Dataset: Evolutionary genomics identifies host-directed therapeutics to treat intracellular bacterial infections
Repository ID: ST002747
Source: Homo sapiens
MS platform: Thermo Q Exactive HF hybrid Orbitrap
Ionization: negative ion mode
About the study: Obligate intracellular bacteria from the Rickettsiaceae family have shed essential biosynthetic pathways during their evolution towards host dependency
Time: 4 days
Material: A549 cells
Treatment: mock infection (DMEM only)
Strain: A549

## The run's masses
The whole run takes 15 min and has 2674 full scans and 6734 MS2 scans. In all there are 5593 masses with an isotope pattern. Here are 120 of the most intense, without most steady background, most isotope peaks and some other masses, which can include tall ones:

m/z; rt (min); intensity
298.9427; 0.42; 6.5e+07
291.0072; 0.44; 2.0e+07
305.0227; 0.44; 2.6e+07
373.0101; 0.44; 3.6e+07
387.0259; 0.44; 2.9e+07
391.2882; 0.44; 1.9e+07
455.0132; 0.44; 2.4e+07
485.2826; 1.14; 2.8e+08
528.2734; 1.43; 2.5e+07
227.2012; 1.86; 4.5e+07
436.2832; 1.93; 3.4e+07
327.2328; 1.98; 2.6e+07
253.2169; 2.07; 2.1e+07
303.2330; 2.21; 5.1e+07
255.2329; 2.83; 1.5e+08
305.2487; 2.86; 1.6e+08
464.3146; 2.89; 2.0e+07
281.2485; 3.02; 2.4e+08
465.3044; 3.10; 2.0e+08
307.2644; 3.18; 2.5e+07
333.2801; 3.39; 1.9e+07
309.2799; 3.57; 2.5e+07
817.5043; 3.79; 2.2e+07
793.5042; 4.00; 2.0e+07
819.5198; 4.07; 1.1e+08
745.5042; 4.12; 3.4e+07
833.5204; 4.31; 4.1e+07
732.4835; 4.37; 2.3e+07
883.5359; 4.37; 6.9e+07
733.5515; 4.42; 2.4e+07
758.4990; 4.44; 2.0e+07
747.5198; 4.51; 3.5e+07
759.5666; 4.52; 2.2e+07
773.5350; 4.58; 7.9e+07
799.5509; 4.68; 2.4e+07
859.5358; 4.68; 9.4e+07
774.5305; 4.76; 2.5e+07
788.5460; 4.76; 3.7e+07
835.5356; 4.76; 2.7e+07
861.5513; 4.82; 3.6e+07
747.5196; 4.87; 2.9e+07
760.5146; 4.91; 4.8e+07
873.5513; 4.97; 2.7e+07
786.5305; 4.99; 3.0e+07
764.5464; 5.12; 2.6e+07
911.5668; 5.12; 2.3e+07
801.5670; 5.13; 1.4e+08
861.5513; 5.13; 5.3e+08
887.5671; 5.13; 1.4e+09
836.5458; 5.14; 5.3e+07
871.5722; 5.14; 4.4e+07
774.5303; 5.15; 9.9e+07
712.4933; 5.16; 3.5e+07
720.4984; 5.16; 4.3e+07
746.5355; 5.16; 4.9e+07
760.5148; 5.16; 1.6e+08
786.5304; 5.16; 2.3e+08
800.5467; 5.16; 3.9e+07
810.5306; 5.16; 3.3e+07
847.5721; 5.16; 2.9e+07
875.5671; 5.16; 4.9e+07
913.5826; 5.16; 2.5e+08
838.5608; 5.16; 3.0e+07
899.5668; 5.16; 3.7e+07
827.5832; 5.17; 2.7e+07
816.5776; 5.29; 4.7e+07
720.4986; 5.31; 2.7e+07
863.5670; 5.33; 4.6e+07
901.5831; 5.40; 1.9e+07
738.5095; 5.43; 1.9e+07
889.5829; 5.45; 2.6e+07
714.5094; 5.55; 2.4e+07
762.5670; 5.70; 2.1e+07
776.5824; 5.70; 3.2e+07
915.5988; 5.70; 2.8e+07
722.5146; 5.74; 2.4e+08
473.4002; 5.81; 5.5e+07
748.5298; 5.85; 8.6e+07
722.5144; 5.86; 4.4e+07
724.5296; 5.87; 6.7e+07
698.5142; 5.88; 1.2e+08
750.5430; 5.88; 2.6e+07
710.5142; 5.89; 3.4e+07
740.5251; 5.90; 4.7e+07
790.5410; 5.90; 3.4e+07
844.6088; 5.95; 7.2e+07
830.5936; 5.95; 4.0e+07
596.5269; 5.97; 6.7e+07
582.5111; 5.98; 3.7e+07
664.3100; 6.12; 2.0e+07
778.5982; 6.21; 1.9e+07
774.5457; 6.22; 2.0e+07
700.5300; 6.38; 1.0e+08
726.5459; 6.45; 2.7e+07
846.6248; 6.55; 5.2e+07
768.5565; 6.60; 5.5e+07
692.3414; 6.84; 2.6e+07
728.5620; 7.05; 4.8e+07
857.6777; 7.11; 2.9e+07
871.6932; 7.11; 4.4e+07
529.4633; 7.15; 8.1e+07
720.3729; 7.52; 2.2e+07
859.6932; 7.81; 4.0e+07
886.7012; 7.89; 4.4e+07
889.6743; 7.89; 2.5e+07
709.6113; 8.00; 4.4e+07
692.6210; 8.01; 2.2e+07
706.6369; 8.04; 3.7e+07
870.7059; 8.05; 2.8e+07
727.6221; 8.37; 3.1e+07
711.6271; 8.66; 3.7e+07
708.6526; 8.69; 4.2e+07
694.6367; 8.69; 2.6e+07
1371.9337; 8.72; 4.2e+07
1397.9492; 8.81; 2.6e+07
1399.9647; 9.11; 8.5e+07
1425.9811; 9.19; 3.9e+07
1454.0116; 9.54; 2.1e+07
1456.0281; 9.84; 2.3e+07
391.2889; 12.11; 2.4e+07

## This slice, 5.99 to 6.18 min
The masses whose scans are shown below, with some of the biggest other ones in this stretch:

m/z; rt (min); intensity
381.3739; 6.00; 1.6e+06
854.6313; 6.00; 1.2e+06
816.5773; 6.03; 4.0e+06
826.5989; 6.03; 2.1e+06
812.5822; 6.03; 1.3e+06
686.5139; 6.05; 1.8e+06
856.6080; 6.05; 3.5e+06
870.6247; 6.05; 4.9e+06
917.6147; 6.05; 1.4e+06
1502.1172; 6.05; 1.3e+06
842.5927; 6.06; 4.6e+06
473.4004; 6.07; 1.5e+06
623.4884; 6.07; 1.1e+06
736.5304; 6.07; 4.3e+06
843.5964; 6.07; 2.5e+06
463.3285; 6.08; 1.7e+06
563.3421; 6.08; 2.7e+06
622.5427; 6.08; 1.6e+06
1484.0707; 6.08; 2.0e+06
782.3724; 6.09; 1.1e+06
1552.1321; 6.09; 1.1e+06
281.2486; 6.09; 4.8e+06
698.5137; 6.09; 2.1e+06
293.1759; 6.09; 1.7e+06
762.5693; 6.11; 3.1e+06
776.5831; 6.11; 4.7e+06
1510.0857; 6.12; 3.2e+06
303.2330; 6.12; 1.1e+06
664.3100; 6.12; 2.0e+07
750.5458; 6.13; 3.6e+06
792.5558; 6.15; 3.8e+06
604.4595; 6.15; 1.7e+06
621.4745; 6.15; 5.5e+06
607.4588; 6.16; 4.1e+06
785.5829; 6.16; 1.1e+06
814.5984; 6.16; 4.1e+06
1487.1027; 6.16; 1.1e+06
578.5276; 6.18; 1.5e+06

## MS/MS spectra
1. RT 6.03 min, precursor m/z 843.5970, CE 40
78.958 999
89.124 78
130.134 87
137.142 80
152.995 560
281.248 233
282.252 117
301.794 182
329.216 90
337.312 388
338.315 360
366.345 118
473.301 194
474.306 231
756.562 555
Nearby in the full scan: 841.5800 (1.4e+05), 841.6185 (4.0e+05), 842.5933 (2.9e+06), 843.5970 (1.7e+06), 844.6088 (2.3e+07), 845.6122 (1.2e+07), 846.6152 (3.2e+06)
The ion is C46H85NO10P-. The selected precursor is its M+1 isotope peak.

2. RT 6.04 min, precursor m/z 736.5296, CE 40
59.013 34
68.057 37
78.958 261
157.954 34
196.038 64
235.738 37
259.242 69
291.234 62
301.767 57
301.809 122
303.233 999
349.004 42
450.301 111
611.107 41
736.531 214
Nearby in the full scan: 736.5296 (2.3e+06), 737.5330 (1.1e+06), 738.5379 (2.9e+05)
Tentatively the lipid PC O-34:5 (C42H76NO7P, [M-H]-). A better scan would help confirm this. Confidence 0.64.
Fragment ions: m/z 736.531 precursor; m/z 303.233 C20H31O2-; m/z 259.242 C19H31-; m/z 196.038 C5H11NO5P-

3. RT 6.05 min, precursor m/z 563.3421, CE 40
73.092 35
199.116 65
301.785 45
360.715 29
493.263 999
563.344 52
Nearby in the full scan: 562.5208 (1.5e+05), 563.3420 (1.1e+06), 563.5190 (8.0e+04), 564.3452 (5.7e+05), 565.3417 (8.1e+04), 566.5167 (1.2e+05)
No confident match or formula.

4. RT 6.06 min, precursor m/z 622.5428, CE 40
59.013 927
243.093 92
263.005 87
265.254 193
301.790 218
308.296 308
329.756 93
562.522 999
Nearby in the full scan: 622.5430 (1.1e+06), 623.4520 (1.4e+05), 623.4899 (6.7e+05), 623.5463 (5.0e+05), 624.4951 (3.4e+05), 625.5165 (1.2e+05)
The ion is C38H72NO5-.

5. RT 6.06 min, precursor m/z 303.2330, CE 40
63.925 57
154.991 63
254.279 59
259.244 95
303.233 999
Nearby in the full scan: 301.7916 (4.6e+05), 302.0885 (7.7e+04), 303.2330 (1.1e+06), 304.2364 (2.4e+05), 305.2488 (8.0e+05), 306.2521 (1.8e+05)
Best ion formula, uncertain: C20H31O2-. A better scan would help confirm this.

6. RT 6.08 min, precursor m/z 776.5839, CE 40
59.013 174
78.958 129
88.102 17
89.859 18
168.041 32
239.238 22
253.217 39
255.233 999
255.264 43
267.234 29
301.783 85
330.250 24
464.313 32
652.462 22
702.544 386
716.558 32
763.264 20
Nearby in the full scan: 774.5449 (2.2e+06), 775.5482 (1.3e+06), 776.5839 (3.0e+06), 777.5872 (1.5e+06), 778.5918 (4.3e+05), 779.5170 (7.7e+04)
C42H83NO9P-; most likely C40H80NO7P as [M+CH3COO]-. No structure assigned. Confidence 0.93.
Fragment ions: m/z 702.544 C39H77NO7P-; m/z 255.233 C16H31O2-

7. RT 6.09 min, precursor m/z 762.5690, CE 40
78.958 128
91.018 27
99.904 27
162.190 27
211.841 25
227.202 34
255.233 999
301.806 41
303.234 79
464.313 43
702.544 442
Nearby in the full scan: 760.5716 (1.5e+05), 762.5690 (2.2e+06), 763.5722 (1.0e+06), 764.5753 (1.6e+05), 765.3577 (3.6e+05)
Appears at about the same time as scan 6, and the two masses fit one molecule, C40H80NO7P, as [M+CH3COO]- there and [M+HCOO]- here. So this ion is probably C41H81NO9P-.
Fragment ions: m/z 702.544 C39H77NO7P-; m/z 464.313 C23H47NO6P-; m/z 255.233 C16H31O2-

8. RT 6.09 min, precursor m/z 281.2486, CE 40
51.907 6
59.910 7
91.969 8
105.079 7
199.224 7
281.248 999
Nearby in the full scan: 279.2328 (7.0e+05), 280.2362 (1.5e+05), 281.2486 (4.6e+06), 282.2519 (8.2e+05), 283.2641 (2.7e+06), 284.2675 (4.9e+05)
Best ion formula, uncertain: C18H33O2-. A better scan would help confirm this.

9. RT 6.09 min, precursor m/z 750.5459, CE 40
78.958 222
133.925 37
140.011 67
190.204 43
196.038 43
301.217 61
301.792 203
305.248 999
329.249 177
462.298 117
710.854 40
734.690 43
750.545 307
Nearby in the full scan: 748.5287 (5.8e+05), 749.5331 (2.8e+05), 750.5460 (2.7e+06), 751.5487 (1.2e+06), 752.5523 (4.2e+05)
C43H77NO7P-; most likely C43H78NO7P as [M-H]-. No structure assigned. Confidence 0.97. Class: Glycerophospholipids.
Fragment ions: m/z 750.545 precursor; m/z 462.298 C23H45NO6P-; m/z 329.249 C22H33O2-; m/z 305.248 C20H33O2-; m/z 301.217 C20H29O2-; m/z 196.038 C5H11NO5P-; m/z 140.011 C2H7NO4P-; m/z 78.958 O3P-

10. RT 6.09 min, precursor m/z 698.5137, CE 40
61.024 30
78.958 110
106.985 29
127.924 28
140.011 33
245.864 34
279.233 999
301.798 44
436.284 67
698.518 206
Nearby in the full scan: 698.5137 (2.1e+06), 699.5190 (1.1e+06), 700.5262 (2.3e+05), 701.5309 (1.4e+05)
C39H73NO7P-; most likely C39H74NO7P as [M-H]-. No structure assigned. Confidence 0.98.
Fragment ions: m/z 698.518 precursor; m/z 436.284 C21H43NO6P-; m/z 279.233 C18H31O2-

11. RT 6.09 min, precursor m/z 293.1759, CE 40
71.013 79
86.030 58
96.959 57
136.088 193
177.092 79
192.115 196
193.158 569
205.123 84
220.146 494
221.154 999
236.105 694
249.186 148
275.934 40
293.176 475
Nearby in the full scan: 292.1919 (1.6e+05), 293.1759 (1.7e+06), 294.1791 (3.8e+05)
Mass differences fit CO2 to 249.186.

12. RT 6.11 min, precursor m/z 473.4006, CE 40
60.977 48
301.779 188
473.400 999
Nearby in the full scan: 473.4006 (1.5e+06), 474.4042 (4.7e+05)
Best ion formula, uncertain: C31H53O3-. A better scan would help confirm this.

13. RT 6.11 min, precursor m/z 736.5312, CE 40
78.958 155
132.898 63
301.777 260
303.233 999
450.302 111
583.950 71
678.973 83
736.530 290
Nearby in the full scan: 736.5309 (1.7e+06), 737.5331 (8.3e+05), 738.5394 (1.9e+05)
Best ion formula, uncertain: C42H75NO7P-.
Fragment ions: m/z 736.530 precursor; m/z 303.233 C20H31O2-

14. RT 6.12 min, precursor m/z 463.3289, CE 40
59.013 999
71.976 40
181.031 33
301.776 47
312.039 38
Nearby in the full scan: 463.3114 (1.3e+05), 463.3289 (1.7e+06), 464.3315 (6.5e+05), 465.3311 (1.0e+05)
Best ion formula, uncertain: C24H47O8-. A better scan would help confirm this.

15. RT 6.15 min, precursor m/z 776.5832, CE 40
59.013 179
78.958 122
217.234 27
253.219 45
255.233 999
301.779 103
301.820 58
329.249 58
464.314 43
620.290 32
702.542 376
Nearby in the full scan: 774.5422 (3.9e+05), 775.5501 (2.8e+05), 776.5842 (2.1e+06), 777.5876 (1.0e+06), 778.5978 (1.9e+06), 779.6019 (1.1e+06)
C42H83NO9P-; most likely C40H80NO7P as [M+CH3COO]-. No structure assigned. Confidence 0.93. Class: Glycerophospholipids.
Fragment ions: m/z 702.542 C39H77NO7P-; m/z 464.314 C23H47NO6P-; m/z 329.249 C22H33O2-; m/z 255.233 C16H31O2-; m/z 78.958 O3P-

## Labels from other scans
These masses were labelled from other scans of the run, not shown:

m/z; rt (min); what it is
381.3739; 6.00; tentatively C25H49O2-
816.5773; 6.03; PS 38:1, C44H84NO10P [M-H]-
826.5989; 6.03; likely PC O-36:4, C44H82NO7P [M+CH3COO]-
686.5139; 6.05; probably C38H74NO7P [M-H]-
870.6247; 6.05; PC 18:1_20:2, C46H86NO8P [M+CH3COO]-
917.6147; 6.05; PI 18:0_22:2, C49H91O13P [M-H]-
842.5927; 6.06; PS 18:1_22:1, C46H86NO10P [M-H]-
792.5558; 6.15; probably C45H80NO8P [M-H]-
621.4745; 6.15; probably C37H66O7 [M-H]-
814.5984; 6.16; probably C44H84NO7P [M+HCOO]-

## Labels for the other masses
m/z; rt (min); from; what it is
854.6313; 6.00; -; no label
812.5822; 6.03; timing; probably [M+HCOO]- of the molecule that gives 826.5989 (likely PC O-36:4)
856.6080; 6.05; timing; probably [M+HCOO]- of the molecule that gives 870.6247 (PC 18:1_20:2)
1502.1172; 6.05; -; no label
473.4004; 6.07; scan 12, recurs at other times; tentatively C31H53O3- (perhaps background, or a peak's tail)
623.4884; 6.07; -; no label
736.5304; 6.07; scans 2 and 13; tentatively PC O-34:5, C42H76NO7P [M-H]-
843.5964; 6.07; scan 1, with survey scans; probably an isotope peak of 842.5927
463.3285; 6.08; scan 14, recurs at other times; tentatively C24H47O8- (perhaps background, or a peak's tail)
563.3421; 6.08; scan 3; no label
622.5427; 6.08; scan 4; probably C38H72NO5-
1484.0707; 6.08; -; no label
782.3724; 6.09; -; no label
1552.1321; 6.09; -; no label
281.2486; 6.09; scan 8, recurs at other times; tentatively C18H33O2- (perhaps background, or a peak's tail)
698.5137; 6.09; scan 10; probably C39H74NO7P [M-H]-
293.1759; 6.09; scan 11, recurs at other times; no label (perhaps background, or a peak's tail)
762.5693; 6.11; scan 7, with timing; probably [M+HCOO]- of the molecule that gives 776.5831 (C40H80NO7P)
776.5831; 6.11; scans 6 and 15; probably C40H80NO7P [M+CH3COO]-
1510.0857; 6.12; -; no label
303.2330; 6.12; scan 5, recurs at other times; tentatively C20H31O2- (perhaps background, or a peak's tail)
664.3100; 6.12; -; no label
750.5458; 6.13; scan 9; probably C43H78NO7P [M-H]-
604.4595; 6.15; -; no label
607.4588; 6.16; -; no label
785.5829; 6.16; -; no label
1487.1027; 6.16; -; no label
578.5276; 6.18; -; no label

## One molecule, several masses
- At 6.03 min, 2 masses probably come from one molecule, likely PC O-36:4 (C44H82NO7P): 826.5989 [M+CH3COO]- and 812.5822 [M+HCOO]-.
- At 6.05 min, 2 masses probably come from one molecule, PC 18:1_20:2 (C46H86NO8P): 870.6247 [M+CH3COO]- and 856.6080 [M+HCOO]-.
- At 6.11 min, 2 masses probably come from one molecule, C40H80NO7P: 776.5831 [M+CH3COO]- and 762.5693 [M+HCOO]-.